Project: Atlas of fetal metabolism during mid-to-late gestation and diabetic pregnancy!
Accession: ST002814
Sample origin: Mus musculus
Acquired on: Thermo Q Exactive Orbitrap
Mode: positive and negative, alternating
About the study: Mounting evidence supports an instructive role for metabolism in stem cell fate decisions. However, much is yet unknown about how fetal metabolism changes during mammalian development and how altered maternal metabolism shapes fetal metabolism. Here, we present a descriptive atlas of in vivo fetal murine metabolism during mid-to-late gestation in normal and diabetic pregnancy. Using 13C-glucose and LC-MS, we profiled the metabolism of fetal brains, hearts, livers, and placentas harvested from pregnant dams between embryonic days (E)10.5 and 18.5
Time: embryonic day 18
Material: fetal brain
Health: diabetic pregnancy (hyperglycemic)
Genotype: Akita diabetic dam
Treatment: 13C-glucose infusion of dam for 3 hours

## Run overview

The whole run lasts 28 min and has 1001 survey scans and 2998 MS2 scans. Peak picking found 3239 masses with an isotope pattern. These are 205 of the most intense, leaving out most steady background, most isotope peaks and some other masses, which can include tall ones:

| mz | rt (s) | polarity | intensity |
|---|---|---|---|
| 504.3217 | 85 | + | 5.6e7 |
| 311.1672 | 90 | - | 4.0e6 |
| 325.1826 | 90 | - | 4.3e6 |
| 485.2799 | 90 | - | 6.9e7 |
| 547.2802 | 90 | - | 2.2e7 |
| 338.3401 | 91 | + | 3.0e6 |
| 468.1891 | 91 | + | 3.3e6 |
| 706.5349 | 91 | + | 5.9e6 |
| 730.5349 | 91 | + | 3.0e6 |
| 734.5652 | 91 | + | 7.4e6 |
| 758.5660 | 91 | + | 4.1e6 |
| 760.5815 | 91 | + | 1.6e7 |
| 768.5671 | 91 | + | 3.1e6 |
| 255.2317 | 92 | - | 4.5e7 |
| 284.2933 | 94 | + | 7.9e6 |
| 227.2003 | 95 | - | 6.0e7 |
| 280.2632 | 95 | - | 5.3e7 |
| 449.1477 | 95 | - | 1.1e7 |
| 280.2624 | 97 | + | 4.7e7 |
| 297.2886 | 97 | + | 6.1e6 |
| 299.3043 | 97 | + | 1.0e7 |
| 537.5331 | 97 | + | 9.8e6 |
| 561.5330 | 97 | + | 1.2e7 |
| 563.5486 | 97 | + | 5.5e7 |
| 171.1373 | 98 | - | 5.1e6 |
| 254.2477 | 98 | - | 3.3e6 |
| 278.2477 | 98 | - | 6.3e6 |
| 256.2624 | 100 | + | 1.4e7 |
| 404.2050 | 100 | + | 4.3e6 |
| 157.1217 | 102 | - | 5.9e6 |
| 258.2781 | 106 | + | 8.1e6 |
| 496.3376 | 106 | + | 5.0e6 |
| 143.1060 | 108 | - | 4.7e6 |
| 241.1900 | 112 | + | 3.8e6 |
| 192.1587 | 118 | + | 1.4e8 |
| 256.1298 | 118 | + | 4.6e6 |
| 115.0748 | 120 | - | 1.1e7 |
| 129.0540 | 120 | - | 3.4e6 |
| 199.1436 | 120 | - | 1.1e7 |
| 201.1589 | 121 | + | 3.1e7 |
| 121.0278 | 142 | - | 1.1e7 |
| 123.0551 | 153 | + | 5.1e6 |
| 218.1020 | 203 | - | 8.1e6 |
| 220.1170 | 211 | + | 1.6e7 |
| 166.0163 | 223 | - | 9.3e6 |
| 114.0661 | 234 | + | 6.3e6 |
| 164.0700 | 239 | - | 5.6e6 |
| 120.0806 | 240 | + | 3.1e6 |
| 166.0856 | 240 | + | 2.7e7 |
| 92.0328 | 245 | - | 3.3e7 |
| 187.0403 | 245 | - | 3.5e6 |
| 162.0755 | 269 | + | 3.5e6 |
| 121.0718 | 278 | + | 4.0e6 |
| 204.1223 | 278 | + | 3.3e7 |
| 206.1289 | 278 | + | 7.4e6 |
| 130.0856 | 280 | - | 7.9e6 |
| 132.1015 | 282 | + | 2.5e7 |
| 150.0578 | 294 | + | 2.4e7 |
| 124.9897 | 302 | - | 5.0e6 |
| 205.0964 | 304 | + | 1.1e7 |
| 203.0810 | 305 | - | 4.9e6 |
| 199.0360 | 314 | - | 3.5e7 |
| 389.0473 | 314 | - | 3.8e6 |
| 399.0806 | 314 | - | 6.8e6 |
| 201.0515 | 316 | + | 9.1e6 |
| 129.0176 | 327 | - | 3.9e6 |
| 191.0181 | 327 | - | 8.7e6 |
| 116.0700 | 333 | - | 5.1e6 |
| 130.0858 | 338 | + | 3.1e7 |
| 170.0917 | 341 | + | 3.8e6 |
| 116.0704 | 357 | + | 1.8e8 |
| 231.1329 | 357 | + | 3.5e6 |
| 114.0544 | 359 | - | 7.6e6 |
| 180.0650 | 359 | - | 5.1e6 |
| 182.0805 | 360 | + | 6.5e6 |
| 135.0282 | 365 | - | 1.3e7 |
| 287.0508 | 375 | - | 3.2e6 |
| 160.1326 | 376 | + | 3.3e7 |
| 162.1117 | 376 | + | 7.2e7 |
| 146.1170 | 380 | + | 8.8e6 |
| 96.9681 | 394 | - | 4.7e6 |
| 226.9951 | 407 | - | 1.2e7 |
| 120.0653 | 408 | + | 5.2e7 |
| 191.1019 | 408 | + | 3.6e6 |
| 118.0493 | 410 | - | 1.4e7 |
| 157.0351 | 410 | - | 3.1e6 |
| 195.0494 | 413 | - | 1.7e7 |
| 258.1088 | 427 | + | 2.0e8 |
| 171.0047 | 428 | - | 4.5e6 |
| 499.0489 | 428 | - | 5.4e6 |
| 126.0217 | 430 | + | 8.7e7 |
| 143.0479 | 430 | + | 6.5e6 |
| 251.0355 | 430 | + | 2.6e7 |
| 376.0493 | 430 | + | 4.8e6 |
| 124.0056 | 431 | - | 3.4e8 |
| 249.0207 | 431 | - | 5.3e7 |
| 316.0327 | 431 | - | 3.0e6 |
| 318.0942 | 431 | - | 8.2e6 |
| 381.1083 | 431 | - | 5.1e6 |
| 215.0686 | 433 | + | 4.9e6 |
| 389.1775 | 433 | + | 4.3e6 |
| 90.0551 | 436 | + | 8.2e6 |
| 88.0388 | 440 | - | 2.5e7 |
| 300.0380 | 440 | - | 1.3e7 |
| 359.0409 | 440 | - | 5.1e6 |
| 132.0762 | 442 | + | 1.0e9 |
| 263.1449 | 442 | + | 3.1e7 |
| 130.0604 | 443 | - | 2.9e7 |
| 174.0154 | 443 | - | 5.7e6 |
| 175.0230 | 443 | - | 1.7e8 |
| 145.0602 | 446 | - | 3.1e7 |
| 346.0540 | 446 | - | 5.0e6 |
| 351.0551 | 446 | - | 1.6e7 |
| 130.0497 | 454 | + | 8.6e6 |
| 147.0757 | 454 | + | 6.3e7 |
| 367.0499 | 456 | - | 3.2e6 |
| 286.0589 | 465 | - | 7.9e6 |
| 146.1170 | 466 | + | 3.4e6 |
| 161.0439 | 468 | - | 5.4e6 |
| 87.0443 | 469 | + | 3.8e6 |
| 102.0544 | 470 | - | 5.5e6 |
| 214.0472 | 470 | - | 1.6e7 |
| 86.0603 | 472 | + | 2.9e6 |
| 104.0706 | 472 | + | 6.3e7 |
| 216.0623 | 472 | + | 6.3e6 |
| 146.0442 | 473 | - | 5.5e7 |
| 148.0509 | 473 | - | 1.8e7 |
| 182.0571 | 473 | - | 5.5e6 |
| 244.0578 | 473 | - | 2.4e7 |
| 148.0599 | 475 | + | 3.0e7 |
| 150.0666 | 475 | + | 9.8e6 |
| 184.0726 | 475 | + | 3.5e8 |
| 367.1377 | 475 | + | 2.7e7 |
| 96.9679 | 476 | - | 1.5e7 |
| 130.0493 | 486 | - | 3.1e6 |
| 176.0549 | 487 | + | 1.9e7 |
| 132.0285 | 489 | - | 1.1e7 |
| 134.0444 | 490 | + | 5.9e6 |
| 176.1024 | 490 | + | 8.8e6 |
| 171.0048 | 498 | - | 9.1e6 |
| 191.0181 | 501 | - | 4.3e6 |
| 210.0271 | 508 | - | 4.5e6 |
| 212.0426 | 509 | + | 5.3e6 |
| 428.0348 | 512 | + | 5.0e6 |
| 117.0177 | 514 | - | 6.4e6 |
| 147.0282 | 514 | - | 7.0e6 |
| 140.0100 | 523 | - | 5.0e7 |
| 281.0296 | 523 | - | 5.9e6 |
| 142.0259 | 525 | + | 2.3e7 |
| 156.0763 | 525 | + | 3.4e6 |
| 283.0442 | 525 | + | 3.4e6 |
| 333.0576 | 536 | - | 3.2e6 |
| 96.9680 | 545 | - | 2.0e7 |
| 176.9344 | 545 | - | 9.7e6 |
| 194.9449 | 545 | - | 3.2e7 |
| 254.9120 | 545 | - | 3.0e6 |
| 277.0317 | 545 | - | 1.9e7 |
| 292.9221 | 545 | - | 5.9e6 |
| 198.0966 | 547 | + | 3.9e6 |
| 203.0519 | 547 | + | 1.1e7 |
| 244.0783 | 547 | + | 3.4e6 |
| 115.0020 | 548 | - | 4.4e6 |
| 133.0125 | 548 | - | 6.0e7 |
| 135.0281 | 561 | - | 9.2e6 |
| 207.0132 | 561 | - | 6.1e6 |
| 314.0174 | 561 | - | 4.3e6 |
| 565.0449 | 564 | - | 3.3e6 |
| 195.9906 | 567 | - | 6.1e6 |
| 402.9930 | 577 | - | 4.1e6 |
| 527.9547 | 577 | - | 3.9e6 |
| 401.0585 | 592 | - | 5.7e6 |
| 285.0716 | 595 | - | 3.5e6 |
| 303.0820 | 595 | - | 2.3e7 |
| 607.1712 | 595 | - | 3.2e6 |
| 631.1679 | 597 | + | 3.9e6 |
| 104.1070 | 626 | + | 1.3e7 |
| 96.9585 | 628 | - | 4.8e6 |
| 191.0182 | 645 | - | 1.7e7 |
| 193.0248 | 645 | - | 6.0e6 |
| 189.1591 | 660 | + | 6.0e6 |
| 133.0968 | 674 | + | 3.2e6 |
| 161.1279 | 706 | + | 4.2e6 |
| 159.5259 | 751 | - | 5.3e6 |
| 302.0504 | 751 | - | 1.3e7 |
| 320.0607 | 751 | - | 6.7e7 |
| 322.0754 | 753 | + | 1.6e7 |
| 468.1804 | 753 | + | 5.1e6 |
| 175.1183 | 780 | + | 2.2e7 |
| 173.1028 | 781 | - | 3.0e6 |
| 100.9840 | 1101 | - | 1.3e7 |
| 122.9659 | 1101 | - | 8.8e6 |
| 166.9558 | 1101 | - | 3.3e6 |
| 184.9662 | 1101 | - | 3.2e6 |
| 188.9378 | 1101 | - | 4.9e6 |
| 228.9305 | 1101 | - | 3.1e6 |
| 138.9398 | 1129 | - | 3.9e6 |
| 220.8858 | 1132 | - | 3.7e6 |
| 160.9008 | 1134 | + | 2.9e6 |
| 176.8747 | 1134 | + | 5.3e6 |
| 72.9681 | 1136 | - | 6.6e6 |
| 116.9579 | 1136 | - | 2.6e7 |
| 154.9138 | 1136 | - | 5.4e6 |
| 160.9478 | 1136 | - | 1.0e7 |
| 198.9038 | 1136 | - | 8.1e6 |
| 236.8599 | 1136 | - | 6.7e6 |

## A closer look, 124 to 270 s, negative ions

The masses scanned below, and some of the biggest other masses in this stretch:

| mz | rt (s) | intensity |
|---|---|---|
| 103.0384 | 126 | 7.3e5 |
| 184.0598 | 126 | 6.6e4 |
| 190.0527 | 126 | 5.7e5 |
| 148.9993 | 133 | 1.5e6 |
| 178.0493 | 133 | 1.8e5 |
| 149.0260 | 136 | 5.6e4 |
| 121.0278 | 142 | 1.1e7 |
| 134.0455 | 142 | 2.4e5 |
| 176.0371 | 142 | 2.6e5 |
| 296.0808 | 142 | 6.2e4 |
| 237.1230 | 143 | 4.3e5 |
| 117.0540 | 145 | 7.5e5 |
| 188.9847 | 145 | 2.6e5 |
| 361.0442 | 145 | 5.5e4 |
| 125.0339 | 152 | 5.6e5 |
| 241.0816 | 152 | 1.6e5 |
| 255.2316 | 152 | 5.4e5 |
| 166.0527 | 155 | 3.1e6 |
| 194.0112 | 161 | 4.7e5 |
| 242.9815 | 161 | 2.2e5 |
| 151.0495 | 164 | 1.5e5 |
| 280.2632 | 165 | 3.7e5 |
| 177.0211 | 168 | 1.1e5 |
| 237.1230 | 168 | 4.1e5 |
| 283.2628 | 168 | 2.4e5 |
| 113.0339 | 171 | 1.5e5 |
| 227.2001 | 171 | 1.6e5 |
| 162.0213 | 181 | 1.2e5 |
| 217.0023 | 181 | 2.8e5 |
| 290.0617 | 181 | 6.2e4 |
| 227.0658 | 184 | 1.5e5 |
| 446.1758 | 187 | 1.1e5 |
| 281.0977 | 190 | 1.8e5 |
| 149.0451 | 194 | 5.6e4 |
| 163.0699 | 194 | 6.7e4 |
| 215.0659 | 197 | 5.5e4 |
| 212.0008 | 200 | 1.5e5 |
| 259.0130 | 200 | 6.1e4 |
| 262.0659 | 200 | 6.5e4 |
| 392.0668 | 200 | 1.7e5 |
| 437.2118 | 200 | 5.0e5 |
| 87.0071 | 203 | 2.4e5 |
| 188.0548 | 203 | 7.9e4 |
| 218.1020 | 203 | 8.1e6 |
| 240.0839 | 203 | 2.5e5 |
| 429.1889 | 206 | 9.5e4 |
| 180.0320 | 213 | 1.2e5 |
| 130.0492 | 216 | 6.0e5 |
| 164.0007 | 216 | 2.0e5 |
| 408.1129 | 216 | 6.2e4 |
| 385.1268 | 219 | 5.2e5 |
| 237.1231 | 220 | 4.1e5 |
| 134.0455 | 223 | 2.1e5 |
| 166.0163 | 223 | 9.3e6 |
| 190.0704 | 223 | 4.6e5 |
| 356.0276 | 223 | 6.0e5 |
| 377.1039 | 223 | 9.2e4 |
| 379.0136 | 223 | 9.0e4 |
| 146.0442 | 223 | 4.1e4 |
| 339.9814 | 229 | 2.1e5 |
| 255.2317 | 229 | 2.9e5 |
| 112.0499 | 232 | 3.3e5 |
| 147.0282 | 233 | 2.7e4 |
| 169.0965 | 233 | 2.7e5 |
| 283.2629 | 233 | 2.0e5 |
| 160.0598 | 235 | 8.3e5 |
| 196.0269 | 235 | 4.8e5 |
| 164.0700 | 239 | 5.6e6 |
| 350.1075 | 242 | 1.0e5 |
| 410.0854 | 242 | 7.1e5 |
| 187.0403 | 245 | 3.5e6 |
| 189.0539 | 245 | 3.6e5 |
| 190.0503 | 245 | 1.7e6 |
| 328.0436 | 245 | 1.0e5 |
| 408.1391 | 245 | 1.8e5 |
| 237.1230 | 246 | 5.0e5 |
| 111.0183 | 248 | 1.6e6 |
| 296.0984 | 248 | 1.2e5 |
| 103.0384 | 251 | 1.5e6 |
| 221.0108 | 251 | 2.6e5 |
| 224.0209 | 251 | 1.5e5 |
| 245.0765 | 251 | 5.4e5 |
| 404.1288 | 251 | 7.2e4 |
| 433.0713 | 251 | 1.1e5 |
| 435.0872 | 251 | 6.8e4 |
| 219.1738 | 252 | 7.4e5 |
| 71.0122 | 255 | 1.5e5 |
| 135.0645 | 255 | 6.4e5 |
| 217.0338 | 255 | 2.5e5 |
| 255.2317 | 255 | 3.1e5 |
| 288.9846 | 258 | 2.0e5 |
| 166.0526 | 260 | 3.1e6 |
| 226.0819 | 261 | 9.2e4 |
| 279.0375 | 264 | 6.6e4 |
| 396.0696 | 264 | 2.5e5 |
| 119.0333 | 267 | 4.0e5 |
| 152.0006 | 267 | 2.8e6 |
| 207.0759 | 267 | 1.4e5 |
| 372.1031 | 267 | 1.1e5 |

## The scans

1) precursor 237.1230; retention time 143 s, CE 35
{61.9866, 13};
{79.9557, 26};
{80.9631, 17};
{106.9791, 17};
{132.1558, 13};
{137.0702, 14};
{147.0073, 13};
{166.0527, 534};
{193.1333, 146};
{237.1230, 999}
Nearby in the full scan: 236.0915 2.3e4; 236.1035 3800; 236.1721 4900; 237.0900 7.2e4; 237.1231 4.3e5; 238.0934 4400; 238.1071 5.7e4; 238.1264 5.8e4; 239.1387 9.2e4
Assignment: Tentative composition C12H17N2O3-. A better scan would help confirm this.

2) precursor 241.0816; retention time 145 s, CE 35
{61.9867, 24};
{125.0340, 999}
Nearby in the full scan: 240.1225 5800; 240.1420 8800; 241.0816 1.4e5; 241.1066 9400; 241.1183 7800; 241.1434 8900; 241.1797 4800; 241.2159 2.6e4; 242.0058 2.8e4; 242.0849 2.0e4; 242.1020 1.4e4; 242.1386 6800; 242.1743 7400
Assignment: Likely Thymidine, Cc1cn(C2CC(O)C(CO)O2)c(=O)[nH]c1=O (C10H14N2O5, [M-H]-).

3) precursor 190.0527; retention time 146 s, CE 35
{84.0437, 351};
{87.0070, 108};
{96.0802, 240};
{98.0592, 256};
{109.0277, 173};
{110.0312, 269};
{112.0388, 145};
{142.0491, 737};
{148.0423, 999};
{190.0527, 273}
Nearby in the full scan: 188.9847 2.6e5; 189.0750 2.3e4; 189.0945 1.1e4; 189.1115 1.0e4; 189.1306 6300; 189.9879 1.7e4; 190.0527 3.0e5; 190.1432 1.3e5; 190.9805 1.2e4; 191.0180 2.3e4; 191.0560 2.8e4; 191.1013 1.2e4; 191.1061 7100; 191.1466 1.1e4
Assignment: Mass differences fit C2H2O to 148.0423, CH4S to 142.0491. No confident formula. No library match.

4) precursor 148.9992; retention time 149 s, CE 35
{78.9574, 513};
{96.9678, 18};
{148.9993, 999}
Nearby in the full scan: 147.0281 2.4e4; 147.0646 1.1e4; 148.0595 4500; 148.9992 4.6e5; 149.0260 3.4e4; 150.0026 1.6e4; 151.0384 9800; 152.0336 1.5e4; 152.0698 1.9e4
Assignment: Tentative composition C4H6O4P-. A better scan would help confirm this.

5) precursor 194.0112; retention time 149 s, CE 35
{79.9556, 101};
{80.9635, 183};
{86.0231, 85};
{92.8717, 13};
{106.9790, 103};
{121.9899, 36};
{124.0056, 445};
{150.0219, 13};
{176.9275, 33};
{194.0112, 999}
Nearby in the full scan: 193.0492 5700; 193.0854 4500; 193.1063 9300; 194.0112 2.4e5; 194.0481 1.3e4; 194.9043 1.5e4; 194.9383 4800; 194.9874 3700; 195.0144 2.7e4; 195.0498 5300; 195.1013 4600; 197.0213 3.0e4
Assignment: Ion C5H8NO5S-, likely [M-H]- of C5H9NO5S; structure open.

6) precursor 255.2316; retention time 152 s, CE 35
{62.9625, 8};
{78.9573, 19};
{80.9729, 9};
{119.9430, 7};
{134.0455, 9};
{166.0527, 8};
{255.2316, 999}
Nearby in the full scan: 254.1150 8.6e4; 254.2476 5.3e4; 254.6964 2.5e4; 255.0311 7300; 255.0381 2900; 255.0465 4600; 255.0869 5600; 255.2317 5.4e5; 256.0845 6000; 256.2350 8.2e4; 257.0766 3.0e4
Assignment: The ion is C16H31O2-.

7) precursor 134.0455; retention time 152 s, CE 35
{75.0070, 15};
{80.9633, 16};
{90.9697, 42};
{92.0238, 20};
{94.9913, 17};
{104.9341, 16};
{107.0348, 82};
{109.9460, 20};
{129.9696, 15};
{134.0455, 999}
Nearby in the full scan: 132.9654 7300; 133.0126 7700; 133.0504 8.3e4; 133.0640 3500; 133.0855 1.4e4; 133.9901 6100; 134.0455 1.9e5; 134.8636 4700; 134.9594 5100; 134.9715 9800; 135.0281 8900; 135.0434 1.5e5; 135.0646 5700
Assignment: The ion is C4H8NO4-. A better scan would help confirm this.

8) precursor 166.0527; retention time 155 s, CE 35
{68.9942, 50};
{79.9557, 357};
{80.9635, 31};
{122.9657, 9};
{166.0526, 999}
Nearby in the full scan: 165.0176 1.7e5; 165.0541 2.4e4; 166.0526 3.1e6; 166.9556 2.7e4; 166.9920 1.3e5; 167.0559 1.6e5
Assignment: Likely inorganic or metal-containing ion. A better scan would help confirm this. Estimated probability 0.78.

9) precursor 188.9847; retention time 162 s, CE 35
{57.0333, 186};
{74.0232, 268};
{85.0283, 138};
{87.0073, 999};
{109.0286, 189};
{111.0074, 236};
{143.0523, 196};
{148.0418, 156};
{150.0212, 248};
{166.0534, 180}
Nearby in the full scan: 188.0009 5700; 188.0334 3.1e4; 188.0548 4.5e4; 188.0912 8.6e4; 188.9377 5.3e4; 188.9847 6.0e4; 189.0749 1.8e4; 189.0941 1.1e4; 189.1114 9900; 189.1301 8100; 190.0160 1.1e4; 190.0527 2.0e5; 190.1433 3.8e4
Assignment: The ion is C6H5O5S-. A better scan would help confirm this. The spectrum may be mixed.

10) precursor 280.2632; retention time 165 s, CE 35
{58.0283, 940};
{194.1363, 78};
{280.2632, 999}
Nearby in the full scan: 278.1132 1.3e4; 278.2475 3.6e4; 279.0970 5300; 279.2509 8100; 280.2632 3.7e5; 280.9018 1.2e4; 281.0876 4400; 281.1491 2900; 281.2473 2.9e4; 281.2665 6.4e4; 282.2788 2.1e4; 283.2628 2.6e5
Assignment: The ion is C18H34NO-. A better scan would help confirm this.

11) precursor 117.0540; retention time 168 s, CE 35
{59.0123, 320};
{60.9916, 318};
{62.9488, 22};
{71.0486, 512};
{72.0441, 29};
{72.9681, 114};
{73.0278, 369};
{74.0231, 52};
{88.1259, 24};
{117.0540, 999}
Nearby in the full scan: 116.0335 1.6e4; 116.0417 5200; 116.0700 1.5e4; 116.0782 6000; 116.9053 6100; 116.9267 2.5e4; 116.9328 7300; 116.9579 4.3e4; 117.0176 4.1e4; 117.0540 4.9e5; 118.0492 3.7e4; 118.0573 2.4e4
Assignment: Mass differences fit CH2O2 to 71.0486, C4H8 to 60.9916. No confident formula. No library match.

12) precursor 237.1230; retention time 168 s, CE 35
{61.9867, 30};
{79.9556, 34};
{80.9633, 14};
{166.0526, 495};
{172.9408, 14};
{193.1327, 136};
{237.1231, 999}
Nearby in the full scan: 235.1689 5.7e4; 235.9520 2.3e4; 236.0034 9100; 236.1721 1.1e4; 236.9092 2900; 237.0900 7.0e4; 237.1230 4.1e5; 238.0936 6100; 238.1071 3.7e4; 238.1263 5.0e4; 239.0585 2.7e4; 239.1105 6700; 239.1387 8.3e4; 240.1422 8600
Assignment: Tentative composition C12H17N2O3-. A better scan would help confirm this.

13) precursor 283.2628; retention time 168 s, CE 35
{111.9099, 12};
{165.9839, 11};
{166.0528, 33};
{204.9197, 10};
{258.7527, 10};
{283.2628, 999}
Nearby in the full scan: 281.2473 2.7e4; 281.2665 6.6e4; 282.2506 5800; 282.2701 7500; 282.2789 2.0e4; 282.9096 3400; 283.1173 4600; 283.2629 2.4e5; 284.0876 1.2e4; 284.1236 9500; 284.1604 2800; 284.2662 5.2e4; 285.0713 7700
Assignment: Tentative composition C18H35O2-.

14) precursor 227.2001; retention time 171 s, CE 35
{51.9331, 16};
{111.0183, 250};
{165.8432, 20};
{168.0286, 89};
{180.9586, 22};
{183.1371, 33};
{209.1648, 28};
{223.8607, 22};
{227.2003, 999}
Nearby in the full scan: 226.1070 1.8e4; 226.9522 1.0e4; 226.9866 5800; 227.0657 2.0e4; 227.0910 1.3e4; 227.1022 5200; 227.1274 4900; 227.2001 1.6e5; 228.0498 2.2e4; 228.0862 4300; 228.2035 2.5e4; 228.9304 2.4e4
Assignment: Tentative composition C14H27O2-. A better scan would help confirm this.

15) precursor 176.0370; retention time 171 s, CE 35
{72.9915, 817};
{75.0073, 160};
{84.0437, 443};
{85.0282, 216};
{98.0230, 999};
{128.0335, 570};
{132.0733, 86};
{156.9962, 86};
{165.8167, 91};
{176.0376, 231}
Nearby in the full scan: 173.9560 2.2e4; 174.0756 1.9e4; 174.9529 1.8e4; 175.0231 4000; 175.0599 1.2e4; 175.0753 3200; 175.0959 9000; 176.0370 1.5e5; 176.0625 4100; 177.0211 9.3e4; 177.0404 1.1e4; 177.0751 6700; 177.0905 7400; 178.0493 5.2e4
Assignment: The ion is C6H10NO3S-. A better scan would help confirm this. Some main peaks are unassigned, so the spectrum may be mixed.

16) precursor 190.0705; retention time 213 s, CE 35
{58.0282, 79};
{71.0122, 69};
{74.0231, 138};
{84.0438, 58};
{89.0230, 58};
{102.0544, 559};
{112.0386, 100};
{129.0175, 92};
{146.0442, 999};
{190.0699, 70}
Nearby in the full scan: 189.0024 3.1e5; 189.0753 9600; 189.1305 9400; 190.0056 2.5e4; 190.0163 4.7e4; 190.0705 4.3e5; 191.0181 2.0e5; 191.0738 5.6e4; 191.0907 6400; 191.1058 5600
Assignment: Tentative composition C7H12NO5-. This ion alone may not settle the call. Some main peaks are unassigned, so the spectrum may be mixed.

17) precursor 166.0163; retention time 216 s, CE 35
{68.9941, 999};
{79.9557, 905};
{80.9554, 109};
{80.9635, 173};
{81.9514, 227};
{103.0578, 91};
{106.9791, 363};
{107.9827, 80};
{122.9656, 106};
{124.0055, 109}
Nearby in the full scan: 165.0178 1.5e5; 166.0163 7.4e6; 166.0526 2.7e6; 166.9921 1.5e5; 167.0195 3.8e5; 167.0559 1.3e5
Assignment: Likely inorganic or metal-containing ion. Estimated probability 0.80.

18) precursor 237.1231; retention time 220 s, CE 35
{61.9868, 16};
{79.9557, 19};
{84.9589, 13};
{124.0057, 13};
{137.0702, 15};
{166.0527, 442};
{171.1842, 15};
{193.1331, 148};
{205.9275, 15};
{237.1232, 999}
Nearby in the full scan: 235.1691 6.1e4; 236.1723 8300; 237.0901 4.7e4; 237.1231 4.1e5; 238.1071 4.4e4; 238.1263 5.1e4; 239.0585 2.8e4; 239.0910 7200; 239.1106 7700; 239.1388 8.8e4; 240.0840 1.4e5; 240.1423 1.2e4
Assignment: Tentative composition C12H17N2O3-. A better scan would help confirm this.

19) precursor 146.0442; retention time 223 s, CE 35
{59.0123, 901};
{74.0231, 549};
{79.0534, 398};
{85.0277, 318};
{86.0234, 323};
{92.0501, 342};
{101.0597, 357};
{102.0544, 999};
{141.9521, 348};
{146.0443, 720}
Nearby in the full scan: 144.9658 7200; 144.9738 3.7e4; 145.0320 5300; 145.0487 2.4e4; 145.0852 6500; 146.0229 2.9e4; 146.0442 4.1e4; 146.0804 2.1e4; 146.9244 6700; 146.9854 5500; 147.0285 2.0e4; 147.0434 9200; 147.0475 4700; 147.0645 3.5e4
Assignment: The ion is C5H8NO4-. May be an in-source fragment. The spectrum may be mixed.

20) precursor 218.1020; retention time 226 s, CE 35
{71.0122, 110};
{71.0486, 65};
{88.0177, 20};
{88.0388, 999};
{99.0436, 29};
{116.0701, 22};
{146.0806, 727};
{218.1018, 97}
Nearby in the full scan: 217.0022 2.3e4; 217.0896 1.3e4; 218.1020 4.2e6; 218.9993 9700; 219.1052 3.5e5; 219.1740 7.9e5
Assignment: pantothenic acid, CC(C)(CO)C(O)C(=O)NCCC(=O)O; C9H17NO5, [M-H]-. No standard was run.

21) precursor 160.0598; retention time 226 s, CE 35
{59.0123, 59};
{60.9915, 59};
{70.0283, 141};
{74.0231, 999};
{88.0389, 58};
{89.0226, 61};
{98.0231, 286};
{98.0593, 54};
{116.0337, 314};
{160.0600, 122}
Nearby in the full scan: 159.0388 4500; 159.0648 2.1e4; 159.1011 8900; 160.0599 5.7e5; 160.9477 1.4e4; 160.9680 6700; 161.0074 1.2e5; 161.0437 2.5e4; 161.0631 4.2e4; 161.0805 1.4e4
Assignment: Likely N-acetyl-threonine, CC(=O)NC(C(=O)O)C(C)O (C6H11NO4, [M-H]-). Some main peaks are unassigned, so the spectrum may be mixed.

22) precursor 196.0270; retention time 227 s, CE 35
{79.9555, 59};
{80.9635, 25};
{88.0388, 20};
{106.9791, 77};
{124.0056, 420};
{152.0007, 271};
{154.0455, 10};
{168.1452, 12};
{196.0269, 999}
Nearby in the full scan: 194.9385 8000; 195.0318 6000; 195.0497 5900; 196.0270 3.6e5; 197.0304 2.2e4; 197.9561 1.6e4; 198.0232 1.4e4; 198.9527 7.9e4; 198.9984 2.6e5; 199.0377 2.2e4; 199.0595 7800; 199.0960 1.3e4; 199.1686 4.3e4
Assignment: Ion C5H10NO5S-, likely [M-H]- of C5H11NO5S; structure open.

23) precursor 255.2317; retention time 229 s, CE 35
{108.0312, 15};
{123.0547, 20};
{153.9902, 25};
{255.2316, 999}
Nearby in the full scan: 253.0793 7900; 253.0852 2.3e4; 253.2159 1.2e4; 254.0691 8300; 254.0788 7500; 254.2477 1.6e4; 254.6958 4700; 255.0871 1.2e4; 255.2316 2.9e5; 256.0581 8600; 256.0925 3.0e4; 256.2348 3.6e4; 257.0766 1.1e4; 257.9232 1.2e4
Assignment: Ion C16H31O2-, likely [M-H]- of C16H32O2; structure open.

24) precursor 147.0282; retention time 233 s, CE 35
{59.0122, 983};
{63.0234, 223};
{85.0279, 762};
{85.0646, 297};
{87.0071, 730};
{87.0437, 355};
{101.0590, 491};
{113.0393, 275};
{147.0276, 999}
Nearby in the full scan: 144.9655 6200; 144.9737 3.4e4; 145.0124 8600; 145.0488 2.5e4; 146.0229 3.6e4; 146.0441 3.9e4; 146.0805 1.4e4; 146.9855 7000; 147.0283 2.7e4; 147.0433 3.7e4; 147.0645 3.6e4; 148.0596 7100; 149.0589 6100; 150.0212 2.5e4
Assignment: Mass differences fit C2H4O2 to 87.0071. By mass alone: 113.0393 C9H5-, 63.0234 C5H3-. No confident formula. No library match. The spectrum may be mixed.

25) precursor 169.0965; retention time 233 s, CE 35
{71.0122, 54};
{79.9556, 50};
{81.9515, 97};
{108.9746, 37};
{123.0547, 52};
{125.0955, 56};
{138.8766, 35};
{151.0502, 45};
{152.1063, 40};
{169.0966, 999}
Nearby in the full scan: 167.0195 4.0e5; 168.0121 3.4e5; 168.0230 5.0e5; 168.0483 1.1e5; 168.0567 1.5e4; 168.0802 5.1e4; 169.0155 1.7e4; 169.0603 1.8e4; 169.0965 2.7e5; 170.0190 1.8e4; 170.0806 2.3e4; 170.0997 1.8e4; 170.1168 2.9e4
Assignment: Tentative composition C8H13N2O2-. This spectrum alone may not be enough to confirm it.

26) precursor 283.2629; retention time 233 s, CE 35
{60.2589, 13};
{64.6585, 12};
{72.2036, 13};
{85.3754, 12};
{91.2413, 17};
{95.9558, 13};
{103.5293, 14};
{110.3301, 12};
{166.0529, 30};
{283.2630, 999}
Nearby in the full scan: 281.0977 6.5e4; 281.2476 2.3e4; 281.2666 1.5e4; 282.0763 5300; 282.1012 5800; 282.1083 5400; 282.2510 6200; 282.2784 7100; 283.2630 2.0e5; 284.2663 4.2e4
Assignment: The ion is C18H35O2-. A better scan would help confirm this.

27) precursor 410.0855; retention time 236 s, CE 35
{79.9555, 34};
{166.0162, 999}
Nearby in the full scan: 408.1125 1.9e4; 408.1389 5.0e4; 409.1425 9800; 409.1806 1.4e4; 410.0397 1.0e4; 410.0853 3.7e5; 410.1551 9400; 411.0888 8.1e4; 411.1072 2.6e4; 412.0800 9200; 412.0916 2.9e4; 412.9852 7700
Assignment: Candidate ion formulas, none certain: C13H20N3O10S-, score 0.18. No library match.

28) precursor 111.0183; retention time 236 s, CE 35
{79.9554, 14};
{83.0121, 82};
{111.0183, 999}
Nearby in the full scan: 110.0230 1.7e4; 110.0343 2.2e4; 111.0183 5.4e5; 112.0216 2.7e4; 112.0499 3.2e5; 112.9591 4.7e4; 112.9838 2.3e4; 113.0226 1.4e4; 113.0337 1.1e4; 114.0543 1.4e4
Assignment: Likely inorganic or metal-containing ion. A better scan would help confirm this. Estimated probability 0.78.

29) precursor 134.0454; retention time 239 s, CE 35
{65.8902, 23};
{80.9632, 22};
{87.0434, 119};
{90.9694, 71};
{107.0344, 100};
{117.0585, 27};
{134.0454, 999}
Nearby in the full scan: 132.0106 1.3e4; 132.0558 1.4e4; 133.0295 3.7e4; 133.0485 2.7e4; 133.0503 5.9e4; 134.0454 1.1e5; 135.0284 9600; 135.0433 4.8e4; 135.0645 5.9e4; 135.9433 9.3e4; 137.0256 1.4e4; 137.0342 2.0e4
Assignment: Mass differences fit HCN to 107.0344. By mass alone: 107.0344 C3H7O4-. No confident formula. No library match.

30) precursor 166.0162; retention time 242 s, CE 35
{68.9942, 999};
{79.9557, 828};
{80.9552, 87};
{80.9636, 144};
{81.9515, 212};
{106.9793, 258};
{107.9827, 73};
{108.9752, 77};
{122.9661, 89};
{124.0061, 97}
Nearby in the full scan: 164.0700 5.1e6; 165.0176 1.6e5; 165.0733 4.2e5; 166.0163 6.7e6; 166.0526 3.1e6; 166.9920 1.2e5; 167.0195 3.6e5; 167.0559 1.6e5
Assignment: Likely inorganic or metal-containing ion. Estimated probability 0.80.

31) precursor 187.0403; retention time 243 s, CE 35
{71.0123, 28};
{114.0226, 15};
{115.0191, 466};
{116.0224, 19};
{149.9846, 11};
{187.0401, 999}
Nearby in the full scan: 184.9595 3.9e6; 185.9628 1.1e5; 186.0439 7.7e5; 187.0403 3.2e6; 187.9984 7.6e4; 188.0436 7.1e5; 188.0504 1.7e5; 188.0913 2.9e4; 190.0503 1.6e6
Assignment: Candidate ion formulas, none certain: C11H7O3-, score 0.46. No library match.

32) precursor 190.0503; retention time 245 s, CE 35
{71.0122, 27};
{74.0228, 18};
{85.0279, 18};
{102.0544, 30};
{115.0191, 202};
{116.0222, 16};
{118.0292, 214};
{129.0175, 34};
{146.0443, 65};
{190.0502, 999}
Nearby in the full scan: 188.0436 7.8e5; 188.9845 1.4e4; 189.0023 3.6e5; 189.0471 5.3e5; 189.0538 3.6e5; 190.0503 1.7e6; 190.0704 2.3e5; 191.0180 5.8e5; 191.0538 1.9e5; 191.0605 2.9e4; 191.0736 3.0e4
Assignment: Ion C10H8NO3-, likely [M-H]- of C10H9NO3; structure open. Estimated probability 0.73.
Peaks:
m/z 118.0292 C7H4NO- (loss of C3H4O2)
m/z 190.0502 precursor

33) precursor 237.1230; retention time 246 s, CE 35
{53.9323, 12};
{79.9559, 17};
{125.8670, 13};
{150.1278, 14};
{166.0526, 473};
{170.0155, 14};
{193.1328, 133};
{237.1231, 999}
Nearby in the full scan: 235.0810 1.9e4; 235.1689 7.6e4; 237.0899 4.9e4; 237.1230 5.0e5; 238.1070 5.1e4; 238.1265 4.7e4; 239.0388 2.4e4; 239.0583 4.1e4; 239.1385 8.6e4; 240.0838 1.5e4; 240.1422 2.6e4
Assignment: Tentative composition C12H17N2O3-.

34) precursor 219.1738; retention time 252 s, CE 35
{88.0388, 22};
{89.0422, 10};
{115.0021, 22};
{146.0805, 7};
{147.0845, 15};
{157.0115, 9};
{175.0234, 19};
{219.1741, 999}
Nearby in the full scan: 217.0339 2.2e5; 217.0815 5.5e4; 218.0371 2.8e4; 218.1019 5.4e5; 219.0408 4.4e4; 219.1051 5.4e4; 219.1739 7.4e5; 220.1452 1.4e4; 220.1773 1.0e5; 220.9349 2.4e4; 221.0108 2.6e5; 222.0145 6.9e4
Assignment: The ion is C15H23O-. A better scan would help confirm this.

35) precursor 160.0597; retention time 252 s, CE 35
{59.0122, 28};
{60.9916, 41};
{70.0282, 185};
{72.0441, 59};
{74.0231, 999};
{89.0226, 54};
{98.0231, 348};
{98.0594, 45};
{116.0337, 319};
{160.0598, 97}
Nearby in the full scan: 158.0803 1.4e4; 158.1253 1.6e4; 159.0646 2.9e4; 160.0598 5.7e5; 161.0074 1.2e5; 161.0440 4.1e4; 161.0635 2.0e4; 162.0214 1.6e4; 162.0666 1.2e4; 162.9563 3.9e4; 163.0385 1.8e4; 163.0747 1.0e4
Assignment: Likely N-acetyl-threonine, CC(=O)NC(C(=O)O)C(C)O (C6H11NO4, [M-H]-). Some main peaks are unassigned, so the spectrum may be mixed.

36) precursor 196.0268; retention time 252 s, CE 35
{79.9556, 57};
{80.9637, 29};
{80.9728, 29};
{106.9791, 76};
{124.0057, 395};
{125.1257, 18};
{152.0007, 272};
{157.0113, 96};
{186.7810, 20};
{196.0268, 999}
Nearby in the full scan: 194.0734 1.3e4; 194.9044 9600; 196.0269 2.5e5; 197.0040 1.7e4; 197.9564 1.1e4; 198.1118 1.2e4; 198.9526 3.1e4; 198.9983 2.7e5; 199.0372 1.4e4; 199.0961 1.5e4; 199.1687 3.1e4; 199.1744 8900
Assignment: Ion C5H10NO5S-, likely [M-H]- of C5H11NO5S; structure open.

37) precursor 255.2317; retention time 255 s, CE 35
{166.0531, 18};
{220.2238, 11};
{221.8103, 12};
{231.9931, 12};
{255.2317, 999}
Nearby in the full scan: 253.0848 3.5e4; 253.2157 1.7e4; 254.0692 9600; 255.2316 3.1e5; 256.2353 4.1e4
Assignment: The ion is C16H31O2-.

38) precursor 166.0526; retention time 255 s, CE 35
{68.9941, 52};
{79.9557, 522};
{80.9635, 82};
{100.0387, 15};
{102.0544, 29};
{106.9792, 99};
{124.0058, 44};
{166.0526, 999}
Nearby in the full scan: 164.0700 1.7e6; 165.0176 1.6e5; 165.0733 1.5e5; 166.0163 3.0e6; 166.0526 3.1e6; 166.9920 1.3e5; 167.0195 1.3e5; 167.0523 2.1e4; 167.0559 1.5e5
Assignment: Likely inorganic or metal-containing ion. A better scan would help confirm this. Estimated probability 0.78. The spectrum may be mixed.

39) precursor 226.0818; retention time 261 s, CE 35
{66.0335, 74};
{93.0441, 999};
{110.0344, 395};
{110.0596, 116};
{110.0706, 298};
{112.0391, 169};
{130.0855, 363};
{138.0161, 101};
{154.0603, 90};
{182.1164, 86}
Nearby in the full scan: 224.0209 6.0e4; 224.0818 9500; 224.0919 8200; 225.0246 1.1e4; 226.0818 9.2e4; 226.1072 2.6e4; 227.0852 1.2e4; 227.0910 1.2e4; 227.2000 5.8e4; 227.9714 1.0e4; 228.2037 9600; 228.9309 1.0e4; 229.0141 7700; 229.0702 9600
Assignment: Likely Deoxycytidine, N=c1ccn(C2CC(O)C(CO)O2)c(O)n1 (C9H13N3O4, [M-H]-).

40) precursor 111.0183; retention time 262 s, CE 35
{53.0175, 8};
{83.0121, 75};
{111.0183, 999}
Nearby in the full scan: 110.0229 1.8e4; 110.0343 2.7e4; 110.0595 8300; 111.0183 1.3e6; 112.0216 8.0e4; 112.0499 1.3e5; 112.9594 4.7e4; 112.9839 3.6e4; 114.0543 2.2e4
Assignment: Likely inorganic or metal-containing ion. A better scan would help confirm this. Estimated probability 0.78.

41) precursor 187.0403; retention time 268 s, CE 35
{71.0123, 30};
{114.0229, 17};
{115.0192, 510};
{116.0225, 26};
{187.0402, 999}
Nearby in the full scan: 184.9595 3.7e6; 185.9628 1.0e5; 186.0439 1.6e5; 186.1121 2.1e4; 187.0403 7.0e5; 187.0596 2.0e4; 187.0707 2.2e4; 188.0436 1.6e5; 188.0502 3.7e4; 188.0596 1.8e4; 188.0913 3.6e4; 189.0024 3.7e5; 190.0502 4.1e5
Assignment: Candidate ion formulas, none certain: C11H7O3-, score 0.20. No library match.

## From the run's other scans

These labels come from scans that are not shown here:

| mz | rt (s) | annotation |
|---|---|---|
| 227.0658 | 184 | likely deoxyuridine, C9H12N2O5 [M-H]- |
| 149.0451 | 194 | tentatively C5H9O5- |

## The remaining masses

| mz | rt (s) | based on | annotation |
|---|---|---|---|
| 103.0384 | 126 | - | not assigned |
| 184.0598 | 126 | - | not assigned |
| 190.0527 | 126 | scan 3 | not assigned |
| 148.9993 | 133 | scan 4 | tentatively C4H6O4P- |
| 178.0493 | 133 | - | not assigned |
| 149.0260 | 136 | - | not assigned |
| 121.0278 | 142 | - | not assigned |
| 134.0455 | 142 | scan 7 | probably C4H8NO4- |
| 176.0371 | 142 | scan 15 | probably C6H10NO3S- (the spectrum may be mixed) |
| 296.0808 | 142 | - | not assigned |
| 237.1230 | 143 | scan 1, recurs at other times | tentatively C12H17N2O3- (perhaps background, or a peak's tail) |
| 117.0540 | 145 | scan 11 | not assigned |
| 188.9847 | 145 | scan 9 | probably C6H5O5S- (the spectrum may be mixed) |
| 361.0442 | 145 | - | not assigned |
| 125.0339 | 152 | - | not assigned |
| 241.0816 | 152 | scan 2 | likely Thymidine, C10H14N2O5 [M-H]- |
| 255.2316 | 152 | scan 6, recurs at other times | probably C16H31O2- (perhaps background, or a peak's tail) |
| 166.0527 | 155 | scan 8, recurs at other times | probably an inorganic or metal-containing ion (perhaps background, or a peak's tail) |
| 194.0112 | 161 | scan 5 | probably C5H9NO5S [M-H]- |
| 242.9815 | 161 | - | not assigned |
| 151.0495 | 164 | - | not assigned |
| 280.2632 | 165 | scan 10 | probably C18H34NO- |
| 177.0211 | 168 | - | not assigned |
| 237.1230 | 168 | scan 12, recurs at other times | tentatively C12H17N2O3- (perhaps background, or a peak's tail) |
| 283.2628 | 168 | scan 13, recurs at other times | tentatively C18H35O2- (perhaps background, or a peak's tail) |
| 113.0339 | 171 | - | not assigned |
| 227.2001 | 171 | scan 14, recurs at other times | tentatively C14H27O2- (perhaps background, or a peak's tail) |
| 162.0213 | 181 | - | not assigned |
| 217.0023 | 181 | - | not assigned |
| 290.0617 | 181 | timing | probably [M+NO3]- of the molecule that gives 227.0658 (likely deoxyuridine) |
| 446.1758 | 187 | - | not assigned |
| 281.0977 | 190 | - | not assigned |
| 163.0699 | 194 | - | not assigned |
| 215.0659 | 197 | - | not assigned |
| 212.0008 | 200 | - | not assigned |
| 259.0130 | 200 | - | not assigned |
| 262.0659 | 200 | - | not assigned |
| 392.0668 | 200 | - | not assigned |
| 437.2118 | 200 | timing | probably [2M-H]- of the molecule that gives 218.1020 (likely pantothenic acid) |
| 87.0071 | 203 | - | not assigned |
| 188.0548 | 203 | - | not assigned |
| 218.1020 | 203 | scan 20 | likely pantothenic acid, C9H17NO5 [M-H]- |
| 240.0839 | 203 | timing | probably [M+Na-2H]- of the molecule that gives 218.1020 (likely pantothenic acid) |
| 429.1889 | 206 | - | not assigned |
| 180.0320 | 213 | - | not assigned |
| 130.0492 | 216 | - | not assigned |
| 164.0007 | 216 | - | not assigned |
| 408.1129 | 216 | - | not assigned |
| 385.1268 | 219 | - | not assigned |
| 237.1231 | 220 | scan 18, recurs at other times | tentatively C12H17N2O3- (perhaps background, or a peak's tail) |
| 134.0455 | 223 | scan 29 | not assigned |
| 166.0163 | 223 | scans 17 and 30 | probably an inorganic or metal-containing ion |
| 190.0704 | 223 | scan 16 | tentatively C7H12NO5- (the spectrum may be mixed) |
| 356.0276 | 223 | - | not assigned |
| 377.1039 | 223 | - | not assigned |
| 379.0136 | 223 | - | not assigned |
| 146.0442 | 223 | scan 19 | probably C5H8NO4- (the spectrum may be mixed) |
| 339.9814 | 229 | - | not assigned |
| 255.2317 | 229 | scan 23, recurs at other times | probably C16H32O2 [M-H]- (perhaps background, or a peak's tail) |
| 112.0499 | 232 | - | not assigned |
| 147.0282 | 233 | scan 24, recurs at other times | not assigned (perhaps background, or a peak's tail) |
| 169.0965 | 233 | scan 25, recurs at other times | tentatively C8H13N2O2- (perhaps background, or a peak's tail) |
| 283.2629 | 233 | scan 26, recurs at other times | probably C18H35O2- (perhaps background, or a peak's tail) |
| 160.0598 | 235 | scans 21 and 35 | likely N-acetyl-threonine, C6H11NO4 [M-H]- (the spectrum may be mixed) |
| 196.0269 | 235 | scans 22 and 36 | probably C5H11NO5S [M-H]- |
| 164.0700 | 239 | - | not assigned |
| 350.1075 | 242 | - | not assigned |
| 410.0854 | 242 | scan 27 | not assigned |
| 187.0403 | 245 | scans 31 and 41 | not assigned |
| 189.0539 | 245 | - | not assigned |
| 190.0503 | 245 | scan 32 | probably C10H9NO3 [M-H]- |
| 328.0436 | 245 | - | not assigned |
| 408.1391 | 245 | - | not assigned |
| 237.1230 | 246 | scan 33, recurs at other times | tentatively C12H17N2O3- (perhaps background, or a peak's tail) |
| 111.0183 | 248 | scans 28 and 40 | probably an inorganic or metal-containing ion |
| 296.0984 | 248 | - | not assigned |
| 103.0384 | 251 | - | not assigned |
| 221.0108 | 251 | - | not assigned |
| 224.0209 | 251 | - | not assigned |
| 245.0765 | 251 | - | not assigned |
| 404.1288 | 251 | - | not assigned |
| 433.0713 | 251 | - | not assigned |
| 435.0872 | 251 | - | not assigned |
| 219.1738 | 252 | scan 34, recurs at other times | probably C15H23O- (perhaps background, or a peak's tail) |
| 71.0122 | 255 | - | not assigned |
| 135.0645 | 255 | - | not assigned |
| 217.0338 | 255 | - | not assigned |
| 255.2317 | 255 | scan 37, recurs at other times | probably C16H31O2- (perhaps background, or a peak's tail) |
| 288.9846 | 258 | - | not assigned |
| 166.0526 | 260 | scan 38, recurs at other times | probably an inorganic or metal-containing ion (perhaps background, or a peak's tail) |
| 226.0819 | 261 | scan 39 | likely Deoxycytidine, C9H13N3O4 [M-H]- |
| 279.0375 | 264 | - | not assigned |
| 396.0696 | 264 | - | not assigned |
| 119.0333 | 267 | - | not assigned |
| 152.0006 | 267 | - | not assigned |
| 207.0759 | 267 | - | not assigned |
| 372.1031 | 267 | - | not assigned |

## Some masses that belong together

- At 184 s, 2 masses probably come from one molecule, likely deoxyuridine (C9H12N2O5): 227.0658 [M-H]- and 290.0617 [M+NO3]-.
- At 203 s, 3 masses probably come from one molecule, likely pantothenic acid (C9H17NO5): 218.1020 [M-H]-, 240.0839 [M+Na-2H]- and 437.2118 [2M-H]-.